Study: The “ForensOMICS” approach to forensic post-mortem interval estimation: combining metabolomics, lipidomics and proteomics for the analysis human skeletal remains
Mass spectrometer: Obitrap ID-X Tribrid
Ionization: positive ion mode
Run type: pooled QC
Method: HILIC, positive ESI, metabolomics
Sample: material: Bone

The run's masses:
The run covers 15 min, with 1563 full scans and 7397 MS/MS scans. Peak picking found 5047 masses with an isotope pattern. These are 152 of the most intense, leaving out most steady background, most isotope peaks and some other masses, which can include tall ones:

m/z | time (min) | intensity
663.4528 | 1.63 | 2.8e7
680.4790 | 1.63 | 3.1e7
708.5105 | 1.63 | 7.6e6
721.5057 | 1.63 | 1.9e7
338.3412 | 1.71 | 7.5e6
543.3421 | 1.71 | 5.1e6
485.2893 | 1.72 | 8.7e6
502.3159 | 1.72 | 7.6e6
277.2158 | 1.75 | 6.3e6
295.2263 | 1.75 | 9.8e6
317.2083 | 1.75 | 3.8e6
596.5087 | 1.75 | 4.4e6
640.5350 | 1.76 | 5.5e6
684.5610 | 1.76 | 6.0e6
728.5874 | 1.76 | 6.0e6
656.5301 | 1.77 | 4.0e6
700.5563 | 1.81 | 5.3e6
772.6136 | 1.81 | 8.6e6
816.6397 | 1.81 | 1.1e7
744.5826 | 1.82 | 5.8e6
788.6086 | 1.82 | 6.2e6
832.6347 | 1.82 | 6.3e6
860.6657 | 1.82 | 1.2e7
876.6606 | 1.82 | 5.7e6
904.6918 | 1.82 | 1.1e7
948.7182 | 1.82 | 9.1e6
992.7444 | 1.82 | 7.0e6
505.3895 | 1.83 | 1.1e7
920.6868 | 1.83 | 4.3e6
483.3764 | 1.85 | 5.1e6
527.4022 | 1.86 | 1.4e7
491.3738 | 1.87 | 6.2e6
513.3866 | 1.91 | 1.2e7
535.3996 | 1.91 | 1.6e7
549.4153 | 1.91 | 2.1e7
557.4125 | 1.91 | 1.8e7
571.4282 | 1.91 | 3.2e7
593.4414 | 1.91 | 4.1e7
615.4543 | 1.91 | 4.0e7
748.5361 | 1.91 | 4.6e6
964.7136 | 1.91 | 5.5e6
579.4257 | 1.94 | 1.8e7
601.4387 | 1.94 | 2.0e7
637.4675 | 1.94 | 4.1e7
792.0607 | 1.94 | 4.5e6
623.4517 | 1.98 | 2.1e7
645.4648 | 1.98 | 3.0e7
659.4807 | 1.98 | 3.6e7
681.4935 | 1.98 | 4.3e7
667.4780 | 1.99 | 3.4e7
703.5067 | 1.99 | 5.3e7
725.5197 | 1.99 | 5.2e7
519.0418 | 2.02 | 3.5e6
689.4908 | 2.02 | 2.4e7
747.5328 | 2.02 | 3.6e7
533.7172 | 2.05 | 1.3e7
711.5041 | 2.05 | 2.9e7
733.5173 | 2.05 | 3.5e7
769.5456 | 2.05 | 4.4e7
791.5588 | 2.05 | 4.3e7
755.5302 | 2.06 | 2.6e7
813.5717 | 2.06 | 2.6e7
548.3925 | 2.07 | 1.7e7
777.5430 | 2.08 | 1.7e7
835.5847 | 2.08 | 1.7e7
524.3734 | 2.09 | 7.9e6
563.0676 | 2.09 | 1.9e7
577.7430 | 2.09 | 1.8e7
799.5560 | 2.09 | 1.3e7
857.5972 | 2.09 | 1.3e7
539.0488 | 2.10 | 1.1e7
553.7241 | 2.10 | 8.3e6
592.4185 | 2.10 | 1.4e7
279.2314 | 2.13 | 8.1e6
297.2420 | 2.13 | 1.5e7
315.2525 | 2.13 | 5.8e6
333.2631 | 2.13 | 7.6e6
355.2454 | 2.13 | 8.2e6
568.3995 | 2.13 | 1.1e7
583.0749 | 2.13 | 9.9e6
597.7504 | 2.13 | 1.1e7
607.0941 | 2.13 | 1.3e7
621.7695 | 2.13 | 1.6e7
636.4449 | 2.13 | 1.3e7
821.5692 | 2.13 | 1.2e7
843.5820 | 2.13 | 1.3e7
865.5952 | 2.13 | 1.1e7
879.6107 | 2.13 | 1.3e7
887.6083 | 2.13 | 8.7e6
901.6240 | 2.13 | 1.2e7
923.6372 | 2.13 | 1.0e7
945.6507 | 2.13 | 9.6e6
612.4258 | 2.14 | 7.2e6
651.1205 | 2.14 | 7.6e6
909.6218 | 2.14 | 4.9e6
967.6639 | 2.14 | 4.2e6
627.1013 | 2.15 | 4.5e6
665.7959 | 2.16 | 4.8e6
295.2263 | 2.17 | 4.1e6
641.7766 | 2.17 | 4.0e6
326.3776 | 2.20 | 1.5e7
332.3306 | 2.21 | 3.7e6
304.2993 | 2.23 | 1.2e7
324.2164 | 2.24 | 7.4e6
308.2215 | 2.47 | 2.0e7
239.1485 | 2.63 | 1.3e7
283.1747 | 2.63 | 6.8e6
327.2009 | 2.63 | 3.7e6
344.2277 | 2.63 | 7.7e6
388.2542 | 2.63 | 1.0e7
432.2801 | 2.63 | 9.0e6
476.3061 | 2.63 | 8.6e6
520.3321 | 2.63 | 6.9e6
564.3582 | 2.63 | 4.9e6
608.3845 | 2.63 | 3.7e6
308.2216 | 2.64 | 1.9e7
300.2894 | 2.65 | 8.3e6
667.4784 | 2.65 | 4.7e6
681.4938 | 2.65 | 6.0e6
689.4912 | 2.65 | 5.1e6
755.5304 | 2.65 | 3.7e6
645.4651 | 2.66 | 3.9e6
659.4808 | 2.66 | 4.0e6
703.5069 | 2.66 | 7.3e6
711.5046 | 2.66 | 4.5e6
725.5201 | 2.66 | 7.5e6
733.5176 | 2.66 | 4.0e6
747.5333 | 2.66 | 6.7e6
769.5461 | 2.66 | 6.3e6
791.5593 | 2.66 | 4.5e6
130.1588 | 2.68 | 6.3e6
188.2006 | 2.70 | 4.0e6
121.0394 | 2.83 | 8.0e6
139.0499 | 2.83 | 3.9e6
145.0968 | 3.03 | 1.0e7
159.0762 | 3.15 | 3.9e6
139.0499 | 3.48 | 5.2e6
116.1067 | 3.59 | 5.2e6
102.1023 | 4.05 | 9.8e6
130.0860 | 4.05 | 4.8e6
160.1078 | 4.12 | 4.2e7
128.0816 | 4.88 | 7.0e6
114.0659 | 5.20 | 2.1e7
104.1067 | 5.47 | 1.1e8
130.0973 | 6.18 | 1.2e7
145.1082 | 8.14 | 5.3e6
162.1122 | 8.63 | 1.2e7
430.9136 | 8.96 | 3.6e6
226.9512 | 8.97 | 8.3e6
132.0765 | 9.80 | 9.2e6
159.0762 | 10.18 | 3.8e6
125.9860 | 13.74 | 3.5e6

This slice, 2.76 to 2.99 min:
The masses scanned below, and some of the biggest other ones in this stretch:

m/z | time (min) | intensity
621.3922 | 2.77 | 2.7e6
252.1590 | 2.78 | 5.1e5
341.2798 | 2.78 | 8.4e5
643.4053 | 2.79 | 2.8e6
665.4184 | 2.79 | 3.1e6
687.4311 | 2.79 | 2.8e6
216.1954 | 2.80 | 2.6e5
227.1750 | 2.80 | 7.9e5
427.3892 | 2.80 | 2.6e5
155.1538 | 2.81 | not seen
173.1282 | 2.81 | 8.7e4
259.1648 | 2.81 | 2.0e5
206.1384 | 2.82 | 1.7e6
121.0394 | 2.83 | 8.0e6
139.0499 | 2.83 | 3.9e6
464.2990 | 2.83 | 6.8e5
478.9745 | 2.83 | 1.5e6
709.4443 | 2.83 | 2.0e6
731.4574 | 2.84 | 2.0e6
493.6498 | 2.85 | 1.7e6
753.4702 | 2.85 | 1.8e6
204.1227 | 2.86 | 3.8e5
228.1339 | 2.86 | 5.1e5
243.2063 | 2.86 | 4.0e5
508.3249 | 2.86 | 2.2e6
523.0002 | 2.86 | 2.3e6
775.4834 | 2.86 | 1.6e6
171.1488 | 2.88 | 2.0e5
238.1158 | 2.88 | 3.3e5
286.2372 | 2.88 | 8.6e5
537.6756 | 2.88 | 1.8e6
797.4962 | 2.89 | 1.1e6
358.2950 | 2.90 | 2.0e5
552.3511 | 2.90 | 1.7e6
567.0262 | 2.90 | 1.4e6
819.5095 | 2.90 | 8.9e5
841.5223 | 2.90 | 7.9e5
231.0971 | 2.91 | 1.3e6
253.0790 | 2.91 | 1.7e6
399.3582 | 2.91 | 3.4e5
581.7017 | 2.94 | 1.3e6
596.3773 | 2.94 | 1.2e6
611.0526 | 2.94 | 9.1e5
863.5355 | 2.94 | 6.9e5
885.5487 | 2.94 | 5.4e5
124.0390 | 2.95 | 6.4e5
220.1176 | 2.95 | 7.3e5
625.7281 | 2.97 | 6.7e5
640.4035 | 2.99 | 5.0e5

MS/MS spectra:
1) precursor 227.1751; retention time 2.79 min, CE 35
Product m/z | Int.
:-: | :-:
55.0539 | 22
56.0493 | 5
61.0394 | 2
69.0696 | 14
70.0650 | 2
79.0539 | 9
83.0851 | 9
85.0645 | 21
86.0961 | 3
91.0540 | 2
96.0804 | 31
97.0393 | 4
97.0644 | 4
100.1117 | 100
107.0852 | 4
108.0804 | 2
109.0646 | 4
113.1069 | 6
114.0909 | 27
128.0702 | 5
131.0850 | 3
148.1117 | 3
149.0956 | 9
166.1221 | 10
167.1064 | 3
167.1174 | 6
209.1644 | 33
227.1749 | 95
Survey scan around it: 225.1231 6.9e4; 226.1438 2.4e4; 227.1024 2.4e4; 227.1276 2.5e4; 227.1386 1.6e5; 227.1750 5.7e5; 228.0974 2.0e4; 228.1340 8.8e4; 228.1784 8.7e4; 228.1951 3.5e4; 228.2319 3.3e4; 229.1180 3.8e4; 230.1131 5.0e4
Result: The ion is C12H23N2O2+.
Peak assignments: 55.0539 C4H7+ (C8H16N2O2 lost) | 56.0493 C3H6N+ (C9H17NO2 lost) | 69.0696 C5H9+ (C7H14N2O2 lost) | 79.0539 C6H7+ (C6H16N2O2 lost) | 83.0851 C6H11+ (C6H12N2O2 lost) | 85.0645 C5H9O+ (C7H14N2O lost) | 96.0804 C6H10N+ (C6H13NO2 lost) | 100.1117 C6H14N+ (C6H9NO2 lost) | 107.0852 C8H11+ (C4H12N2O2 lost) | 113.1069 C6H13N2+ (C6H10O2 lost) | 114.0909 C6H12NO+ (C6H11NO lost) | 128.0702 C6H10NO2+ (C6H13N lost) | 149.0956 C10H13O+ | 166.1221 C10H16NO+ (C2H7NO lost) | 167.1174 C9H15N2O+ (C3H8O lost) | 209.1644 C12H21N2O+ (H2O lost) | 227.1749 precursor

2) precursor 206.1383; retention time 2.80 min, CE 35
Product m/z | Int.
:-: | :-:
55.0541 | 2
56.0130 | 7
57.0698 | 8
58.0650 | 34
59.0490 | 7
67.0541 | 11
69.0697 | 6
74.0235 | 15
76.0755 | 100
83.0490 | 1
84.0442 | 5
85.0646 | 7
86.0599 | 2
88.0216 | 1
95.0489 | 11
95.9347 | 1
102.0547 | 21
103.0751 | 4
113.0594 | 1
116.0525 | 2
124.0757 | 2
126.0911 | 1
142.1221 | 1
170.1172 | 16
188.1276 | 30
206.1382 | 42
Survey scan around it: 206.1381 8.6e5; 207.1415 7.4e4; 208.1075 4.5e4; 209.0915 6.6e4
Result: Putatively Dexpanthenol (C9H19NO4, [M+H]+): CC(C)(CO)C(O)C(=O)NCCCO.
Peak assignments: 56.0130 C2H2NO+ | 57.0698 C4H9+ (C5H11NO4 lost) | 58.0650 C3H8N+ (C6H12O4 lost) | 59.0490 C3H7O+ (C6H13NO3 lost) | 67.0541 C5H7+ | 69.0697 C5H9+ (C4H11NO4 lost) | 74.0235 C2H4NO2+ (C7H16O2 lost) | 76.0755 C3H10NO+ (C6H10O3 lost) | 84.0442 C4H6NO+ | 85.0646 C5H9O+ (C4H11NO3 lost) | 95.0489 C6H7O+ | 102.0547 C4H8NO2+ (*C(=O)NCCCO) | 103.0751 C5H11O2+ (*C(O)C(C)(C)CO) | 124.0757 C7H10NO+ | 126.0911 C7H12NO+ | 170.1172 C9H16NO2+ (2 H2O lost) | 188.1276 C9H18NO3+ (H2O lost) | 206.1382 precursor

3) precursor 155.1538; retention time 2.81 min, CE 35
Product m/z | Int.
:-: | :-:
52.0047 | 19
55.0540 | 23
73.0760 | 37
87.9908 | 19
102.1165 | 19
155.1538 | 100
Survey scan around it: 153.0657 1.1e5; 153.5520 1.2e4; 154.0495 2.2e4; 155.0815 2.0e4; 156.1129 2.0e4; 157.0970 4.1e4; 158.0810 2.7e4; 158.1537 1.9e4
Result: Ion C9H19N2+, likely [M+H]+ of C9H18N2; structure open.
Peak assignments: 55.0540 C4H7+ (C5H12N2 lost) | 73.0760 C3H9N2+ (C6H10 lost) | 155.1538 precursor

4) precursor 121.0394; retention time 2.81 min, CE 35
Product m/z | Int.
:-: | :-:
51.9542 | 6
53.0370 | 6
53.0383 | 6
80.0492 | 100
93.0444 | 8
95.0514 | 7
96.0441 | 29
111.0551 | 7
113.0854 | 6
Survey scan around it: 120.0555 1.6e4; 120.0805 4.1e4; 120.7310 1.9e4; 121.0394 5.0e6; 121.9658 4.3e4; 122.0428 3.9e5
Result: Best ion formula, uncertain: C6H5N2O+. Much of the strong signal is not assigned to this ion.

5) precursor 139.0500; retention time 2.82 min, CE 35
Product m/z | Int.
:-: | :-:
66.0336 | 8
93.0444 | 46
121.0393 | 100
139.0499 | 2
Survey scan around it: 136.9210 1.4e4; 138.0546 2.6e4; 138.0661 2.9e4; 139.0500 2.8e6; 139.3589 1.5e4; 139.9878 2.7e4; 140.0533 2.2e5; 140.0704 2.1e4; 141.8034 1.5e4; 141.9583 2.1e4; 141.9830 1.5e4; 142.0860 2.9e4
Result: [M+H]+ of C6H6N2O2; probably Urocanic acid, O=C(O)C=Cc1cnc[nH]1 or a near isomer. Class: Azoles.
Peak assignments: 66.0336 C4H4N+ (C2H3NO2 lost) | 93.0444 C5H5N2+ (CH2O2 lost) | 121.0393 C6H5N2O+ (H2O lost) | 139.0499 precursor
Possible structures for C6H6N2O2 [M+H]+ (probability): Urocanic acid, O=C(O)C=Cc1cnc[nH]1 (39%) | other (61%)

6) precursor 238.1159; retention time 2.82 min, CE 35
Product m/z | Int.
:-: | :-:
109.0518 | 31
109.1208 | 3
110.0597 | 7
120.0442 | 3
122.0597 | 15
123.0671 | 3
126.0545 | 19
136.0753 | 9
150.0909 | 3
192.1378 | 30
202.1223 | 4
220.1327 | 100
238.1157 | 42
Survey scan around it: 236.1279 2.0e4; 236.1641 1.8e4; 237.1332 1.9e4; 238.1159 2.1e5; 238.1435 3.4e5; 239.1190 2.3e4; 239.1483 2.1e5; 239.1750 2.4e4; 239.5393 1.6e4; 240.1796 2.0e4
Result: No annotation. The spectrum may be mixed.

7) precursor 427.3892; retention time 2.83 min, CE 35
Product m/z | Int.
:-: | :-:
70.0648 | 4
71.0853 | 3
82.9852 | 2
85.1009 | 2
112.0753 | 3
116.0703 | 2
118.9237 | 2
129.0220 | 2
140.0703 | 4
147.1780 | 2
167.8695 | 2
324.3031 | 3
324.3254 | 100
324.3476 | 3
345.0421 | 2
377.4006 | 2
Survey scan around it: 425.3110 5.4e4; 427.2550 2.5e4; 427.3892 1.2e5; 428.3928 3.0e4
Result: [M+H]+ of C25H50N2O3; a weak lead is carboxymethyl-dimethyl-[3-(octadecanoylamino)propyl]azanium, CCCCCCCCCCCCCCCCCC(=O)NCCC[N+](C)(C)CC(=O)[O-] or something close to it.
Peak assignments: 324.3254 C21H42NO+ (C4H9NO2 lost)

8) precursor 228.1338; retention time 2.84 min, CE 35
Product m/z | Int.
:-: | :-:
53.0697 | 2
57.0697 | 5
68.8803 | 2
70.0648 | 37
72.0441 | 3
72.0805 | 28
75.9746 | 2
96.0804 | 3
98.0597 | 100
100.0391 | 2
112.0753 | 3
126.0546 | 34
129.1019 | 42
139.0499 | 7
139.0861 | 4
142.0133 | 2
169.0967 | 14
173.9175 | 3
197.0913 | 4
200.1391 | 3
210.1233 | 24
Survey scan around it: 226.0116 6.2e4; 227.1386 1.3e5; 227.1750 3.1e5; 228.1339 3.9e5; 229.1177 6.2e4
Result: Ion C10H18N3O3+, likely [M+H]+ of C10H17N3O3; structure open.
Peak assignments: 57.0697 C4H9+ (C6H9N3O3 lost) | 70.0648 C4H8N+ (C6H10N2O3 lost) | 72.0805 C4H10N+ (C6H8N2O3 lost) | 98.0597 C5H8NO+ (C5H10N2O2 lost) | 126.0546 C6H8NO2+ (C4H10N2O lost) | 129.1019 C6H13N2O+ (C4H5NO2 lost) | 139.0499 C6H7N2O2+ (C4H11NO lost) | 139.0861 C7H11N2O+ (C3H7NO2 lost) | 169.0967 C8H13N2O2+ (C2H5NO lost) | 197.0913 C9H13N2O3+ (CH5N lost) | 210.1233 C10H16N3O2+ (H2O lost)
Possible structures for C10H17N3O3 [M+H]+ (probability): CNC(=O)C(C)NC(=O)C1CCCN1C=O (in silico) (20%) | other (80%)

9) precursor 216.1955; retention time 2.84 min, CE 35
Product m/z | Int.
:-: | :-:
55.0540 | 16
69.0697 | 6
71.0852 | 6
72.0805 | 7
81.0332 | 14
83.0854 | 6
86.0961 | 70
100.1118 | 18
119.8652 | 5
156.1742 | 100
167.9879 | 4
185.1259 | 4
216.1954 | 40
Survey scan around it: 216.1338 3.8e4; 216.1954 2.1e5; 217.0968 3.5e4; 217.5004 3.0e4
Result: The ion is C12H26NO2+.
Peak assignments: 55.0540 C4H7+ (C8H19NO2 lost) | 69.0697 C5H9+ (C7H17NO2 lost) | 71.0852 C5H11+ (C7H15NO2 lost) | 72.0805 C4H10N+ (C8H16O2 lost) | 81.0332 C5H5O+ | 83.0854 C6H11+ (C6H15NO2 lost) | 86.0961 C5H12N+ (C7H14O2 lost) | 100.1118 C6H14N+ (C6H12O2 lost) | 156.1742 C10H22N+ (C2H4O2 lost) | 216.1954 precursor

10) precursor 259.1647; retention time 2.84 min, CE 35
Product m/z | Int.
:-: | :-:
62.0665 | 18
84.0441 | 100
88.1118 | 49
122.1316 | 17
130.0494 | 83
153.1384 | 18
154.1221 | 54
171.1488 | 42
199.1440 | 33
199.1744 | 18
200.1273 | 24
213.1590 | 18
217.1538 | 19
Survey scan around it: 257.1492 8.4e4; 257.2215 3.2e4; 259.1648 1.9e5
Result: Ion C12H23N2O4+, likely [M+H]+ of C12H22N2O4; structure open.
Peak assignments: 84.0441 C4H6NO+ (C8H17NO3 lost) | 88.1118 C5H14N+ (C7H9NO4 lost) | 130.0494 C5H8NO3+ (C7H15NO lost) | 153.1384 C9H17N2+ (C3H6O4 lost) | 154.1221 C9H16NO+ (C3H7NO3 lost) | 171.1488 C9H19N2O+ (C3H4O3 lost) | 199.1440 C10H19N2O2+ (C2H4O2 lost) | 200.1273 C10H18NO3+ (C2H5NO lost) | 213.1590 C11H21N2O2+ (CH2O2 lost) | 217.1538 C10H21N2O3+ (C2H2O lost)
Possible structures for C12H22N2O4 [M+H]+ (probability): CCCCCNC(=O)CCC(NC(C)=O)C(=O)O (in silico) (9%) | CC(=O)NC(CCC(=O)NCCC(C)C)C(=O)O (in silico) (4%) | other (87%)

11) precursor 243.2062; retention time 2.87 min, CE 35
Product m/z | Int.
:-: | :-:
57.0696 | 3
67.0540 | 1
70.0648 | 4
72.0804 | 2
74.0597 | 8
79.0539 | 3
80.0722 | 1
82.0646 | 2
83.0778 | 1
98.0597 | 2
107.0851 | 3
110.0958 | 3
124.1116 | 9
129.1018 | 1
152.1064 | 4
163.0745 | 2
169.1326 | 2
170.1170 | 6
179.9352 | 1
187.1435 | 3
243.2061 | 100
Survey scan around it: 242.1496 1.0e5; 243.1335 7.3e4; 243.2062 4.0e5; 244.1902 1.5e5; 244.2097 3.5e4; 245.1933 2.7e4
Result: Ion C13H27N2O2+, likely [M+H]+ of C13H26N2O2; structure open.
Peak assignments: 57.0696 C4H9+ (C9H18N2O2 lost) | 67.0540 C5H7+ (C8H20N2O2 lost) | 70.0648 C4H8N+ (C9H19NO2 lost) | 72.0804 C4H10N+ (C9H17NO2 lost) | 74.0597 C3H8NO+ (C10H19NO lost) | 79.0539 C6H7+ | 82.0646 C5H8N+ (C8H19NO2 lost) | 98.0597 C5H8NO+ (C8H19NO lost) | 107.0851 C8H11+ | 110.0958 C7H12N+ (C6H15NO2 lost) | 124.1116 C8H14N+ (C5H13NO2 lost) | 129.1018 C6H13N2O+ (C7H14O lost) | 169.1326 C9H17N2O+ (C4H10O lost) | 170.1170 C9H16NO2+ (C4H11N lost) | 187.1435 C9H19N2O2+ (C4H8 lost) | 243.2061 precursor

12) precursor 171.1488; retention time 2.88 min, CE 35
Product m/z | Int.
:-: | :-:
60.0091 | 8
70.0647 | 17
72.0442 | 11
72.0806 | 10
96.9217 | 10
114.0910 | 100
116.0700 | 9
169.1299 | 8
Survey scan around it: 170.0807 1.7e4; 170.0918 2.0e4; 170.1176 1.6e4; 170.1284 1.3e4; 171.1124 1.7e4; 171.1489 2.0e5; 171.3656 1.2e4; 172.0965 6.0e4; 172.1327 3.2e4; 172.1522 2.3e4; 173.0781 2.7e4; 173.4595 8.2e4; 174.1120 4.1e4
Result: Ion C9H19N2O+, likely [M+H]+ of C9H18N2O; structure open.
Peak assignments: 70.0647 C4H8N+ (C5H11NO lost) | 72.0442 C3H6NO+ (C6H13N lost) | 72.0806 C4H10N+ (C5H9NO lost) | 114.0910 C6H12NO+ (C3H7N lost)

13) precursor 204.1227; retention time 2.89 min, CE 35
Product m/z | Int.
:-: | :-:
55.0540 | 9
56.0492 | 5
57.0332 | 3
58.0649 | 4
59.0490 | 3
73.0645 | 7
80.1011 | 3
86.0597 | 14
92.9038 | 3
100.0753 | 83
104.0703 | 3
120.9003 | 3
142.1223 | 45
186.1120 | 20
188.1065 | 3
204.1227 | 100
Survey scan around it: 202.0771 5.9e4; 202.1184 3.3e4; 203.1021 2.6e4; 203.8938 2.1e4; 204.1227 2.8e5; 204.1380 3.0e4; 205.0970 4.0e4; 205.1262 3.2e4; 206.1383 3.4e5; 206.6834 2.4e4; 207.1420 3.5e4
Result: The ion is C9H18NO4+.
Peak assignments: 55.0540 C4H7+ (C5H11NO4 lost) | 56.0492 C3H6N+ (C6H12O4 lost) | 58.0649 C3H8N+ (C6H10O4 lost) | 59.0490 C3H7O+ (C6H11NO3 lost) | 73.0645 C4H9O+ (C5H9NO3 lost) | 86.0597 C4H8NO+ (C5H10O3 lost) | 100.0753 C5H10NO+ (C4H8O3 lost) | 142.1223 C8H16NO+ (CH2O3 lost) | 186.1120 C9H16NO3+ (H2O lost) | 204.1227 precursor

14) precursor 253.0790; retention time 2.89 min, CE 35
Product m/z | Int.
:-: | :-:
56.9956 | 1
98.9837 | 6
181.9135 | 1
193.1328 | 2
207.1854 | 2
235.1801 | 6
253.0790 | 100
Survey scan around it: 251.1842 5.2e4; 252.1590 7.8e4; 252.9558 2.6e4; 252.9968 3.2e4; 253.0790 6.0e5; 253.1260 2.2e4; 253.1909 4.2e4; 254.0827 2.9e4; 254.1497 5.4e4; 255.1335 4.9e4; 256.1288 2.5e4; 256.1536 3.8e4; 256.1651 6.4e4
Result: The ion is C9H14N2NaO5+. This ion alone may not settle the call.

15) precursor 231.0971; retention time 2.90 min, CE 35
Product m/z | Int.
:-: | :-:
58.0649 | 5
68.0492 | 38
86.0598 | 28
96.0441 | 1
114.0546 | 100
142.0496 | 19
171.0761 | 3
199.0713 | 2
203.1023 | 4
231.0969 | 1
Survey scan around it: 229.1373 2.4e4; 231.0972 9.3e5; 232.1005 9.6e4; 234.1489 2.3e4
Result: Ion C9H15N2O5+, likely [M+H]+ of C9H14N2O5; structure open.
Peak assignments: 58.0649 C3H8N+ (C6H7NO5 lost) | 68.0492 C4H6N+ (C5H9NO5 lost) | 86.0598 C4H8NO+ (C5H7NO4 lost) | 114.0546 C5H8NO2+ (C4H7NO3 lost) | 142.0496 C6H8NO3+ (C3H7NO2 lost) | 203.1023 C8H15N2O4+ (CO lost) | 231.0969 precursor
Possible structures for C9H14N2O5 [M+H]+ (probability): COC(=O)CNC(=O)C1CC(O)CN1C=O (in silico) (15%) | CC(NC(=O)C1CC(O)CN1C=O)C(=O)O (in silico) (3%) | other (82%)

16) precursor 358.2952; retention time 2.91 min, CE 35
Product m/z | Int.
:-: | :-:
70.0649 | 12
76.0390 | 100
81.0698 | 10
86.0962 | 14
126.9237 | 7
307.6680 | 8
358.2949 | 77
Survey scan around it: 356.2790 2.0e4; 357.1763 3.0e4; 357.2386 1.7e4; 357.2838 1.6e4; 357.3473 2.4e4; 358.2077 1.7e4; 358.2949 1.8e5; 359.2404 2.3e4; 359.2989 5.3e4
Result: The ion is C20H40NO4+. This scan alone may not settle the call.
Peak assignments: 70.0649 C4H8N+ | 76.0390 C2H6NO2+ | 81.0698 C6H9+ | 86.0962 C5H12N+ | 358.2949 precursor

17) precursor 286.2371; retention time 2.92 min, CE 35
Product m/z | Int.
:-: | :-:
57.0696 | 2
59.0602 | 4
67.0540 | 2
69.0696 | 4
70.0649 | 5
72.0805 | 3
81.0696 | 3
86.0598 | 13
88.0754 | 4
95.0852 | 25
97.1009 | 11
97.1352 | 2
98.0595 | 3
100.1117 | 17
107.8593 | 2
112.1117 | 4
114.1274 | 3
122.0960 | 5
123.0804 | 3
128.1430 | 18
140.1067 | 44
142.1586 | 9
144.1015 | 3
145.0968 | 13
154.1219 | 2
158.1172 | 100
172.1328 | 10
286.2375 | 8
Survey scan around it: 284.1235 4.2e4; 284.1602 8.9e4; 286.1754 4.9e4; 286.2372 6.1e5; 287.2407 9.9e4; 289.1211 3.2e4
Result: Ion C16H32NO3+, likely [M+H]+ of C16H31NO3; structure open.
Peak assignments: 70.0649 C4H8N+ | 86.0598 C4H8NO+ | 88.0754 C4H10NO+ (C12H22O2 lost) | 95.0852 C7H11+ (C9H21NO3 lost) | 97.1009 C7H13+ (C9H19NO3 lost) | 100.1117 C6H14N+ (C10H18O3 lost) | 112.1117 C7H14N+ (C9H18O3 lost) | 122.0960 C8H12N+ | 128.1430 C8H18N+ (C8H14O3 lost) | 140.1067 C8H14NO+ (C8H18O2 lost) | 142.1586 C9H20N+ (C7H12O3 lost) | 158.1172 C8H16NO2+ (C8H16O lost) | 172.1328 C9H18NO2+ (C7H14O lost) | 286.2375 precursor

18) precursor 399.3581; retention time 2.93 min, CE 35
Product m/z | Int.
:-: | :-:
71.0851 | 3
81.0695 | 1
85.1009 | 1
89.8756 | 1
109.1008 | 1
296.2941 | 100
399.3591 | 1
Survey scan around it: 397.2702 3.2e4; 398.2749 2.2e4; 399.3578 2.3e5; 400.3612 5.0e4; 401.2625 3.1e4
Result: [M+H]+ of C23H46N2O3; probably pendecamaine, CCCCCCCCCCCCCCCC(=O)NCCC[N+](C)(C)CC(=O)[O-] or a near isomer.
Peak assignments: 296.2941 C19H38NO+ (C4H9NO2 lost) | 399.3591 precursor

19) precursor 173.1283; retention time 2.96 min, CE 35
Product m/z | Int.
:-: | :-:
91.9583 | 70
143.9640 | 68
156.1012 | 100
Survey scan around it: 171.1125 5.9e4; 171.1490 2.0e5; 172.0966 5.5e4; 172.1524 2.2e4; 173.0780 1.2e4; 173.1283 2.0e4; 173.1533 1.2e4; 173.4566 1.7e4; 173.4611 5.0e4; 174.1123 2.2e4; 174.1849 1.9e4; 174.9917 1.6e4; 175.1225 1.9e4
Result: Ion C8H17N2O2+, likely [M+H]+ of C8H16N2O2; structure open. The spectrum may be mixed.

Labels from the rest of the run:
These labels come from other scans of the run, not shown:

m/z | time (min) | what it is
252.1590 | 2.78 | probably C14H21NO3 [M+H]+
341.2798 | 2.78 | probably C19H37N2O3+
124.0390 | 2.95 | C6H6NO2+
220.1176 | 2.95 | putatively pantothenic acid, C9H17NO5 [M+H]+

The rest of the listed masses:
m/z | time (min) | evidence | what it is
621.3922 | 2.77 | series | probably a PEG-type polymer or detergent, one of a series with steps of C2H4O
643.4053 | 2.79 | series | probably a PEG-type polymer or detergent, one of a series with steps of C2H4O
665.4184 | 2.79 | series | probably a PEG-type polymer or detergent, one of a series with steps of C2H4O
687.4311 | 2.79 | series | probably a PEG-type polymer or detergent, one of a series with steps of C2H4O
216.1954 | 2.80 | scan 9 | C12H26NO2+
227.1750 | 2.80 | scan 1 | C12H23N2O2+
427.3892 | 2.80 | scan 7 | tentatively carboxymethyl-dimethyl-[3-(octadecanoylamino)propyl]azanium or an isomer, C25H50N2O3 [M+H]+, usually a lab contaminant
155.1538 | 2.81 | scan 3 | probably C9H18N2 [M+H]+ (not in the survey scan, so doubtful)
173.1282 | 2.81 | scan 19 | probably C8H16N2O2 [M+H]+ (the spectrum may be mixed)
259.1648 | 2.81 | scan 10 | probably C12H22N2O4 [M+H]+
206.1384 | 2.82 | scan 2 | putatively Dexpanthenol, C9H19NO4 [M+H]+
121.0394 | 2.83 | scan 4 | tentatively C6H5N2O+ (the spectrum may be mixed)
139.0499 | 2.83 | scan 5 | likely Urocanic acid or an isomer, C6H6N2O2 [M+H]+
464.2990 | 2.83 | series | probably a PEG-type polymer or detergent, one of a series with steps of C2H4O
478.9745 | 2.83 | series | probably a PEG-type polymer or detergent, one of a series with steps of C2H4O
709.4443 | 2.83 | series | probably a PEG-type polymer or detergent, one of a series with steps of C2H4O
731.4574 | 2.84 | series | probably a PEG-type polymer or detergent, one of a series with steps of C2H4O
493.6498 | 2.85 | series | probably a PEG-type polymer or detergent, one of a series with steps of C2H4O
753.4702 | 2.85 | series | probably a PEG-type polymer or detergent, one of a series with steps of C2H4O
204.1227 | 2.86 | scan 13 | C9H18NO4+
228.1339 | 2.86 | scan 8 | probably C10H17N3O3 [M+H]+
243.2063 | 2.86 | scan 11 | probably C13H26N2O2 [M+H]+
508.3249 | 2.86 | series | probably a PEG-type polymer or detergent, one of a series with steps of C2H4O
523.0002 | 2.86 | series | probably a PEG-type polymer or detergent, one of a series with steps of C2H4O
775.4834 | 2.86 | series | probably a PEG-type polymer or detergent, one of a series with steps of C2H4O
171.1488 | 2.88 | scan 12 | probably C9H18N2O [M+H]+
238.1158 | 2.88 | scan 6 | unknown
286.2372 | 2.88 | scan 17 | probably C16H31NO3 [M+H]+
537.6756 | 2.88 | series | probably a PEG-type polymer or detergent, one of a series with steps of C2H4O
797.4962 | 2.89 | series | probably a PEG-type polymer or detergent, one of a series with steps of C2H4O
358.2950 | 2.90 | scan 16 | probably C20H40NO4+
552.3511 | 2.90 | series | probably a PEG-type polymer or detergent, one of a series with steps of C2H4O
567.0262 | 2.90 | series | probably a PEG-type polymer or detergent, one of a series with steps of C2H4O
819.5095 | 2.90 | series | probably a PEG-type polymer or detergent, one of a series with steps of C2H4O
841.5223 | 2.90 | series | probably a PEG-type polymer or detergent, one of a series with steps of C2H4O
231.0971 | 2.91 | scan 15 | probably C9H14N2O5 [M+H]+
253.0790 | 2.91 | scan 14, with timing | probably [M+Na]+ of the molecule that gives 231.0971 (C9H14N2O5)
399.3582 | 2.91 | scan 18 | likely pendecamaine or an isomer, C23H46N2O3 [M+H]+, usually a lab contaminant
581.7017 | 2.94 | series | probably a PEG-type polymer or detergent, one of a series with steps of C2H4O
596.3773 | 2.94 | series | probably a PEG-type polymer or detergent, one of a series with steps of C2H4O
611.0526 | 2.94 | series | probably a PEG-type polymer or detergent, one of a series with steps of C2H4O
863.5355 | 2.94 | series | probably a PEG-type polymer or detergent, one of a series with steps of C2H4O
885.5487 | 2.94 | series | probably a PEG-type polymer or detergent, one of a series with steps of C2H4O
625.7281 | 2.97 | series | probably a PEG-type polymer or detergent, one of a series with steps of C2H4O
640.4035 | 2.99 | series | probably a PEG-type polymer or detergent, one of a series with steps of C2H4O

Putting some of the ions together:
- At 2.91 min, 2 masses probably come from one molecule, C9H14N2O5: 231.0971 [M+H]+ and 253.0790 [M+Na]+.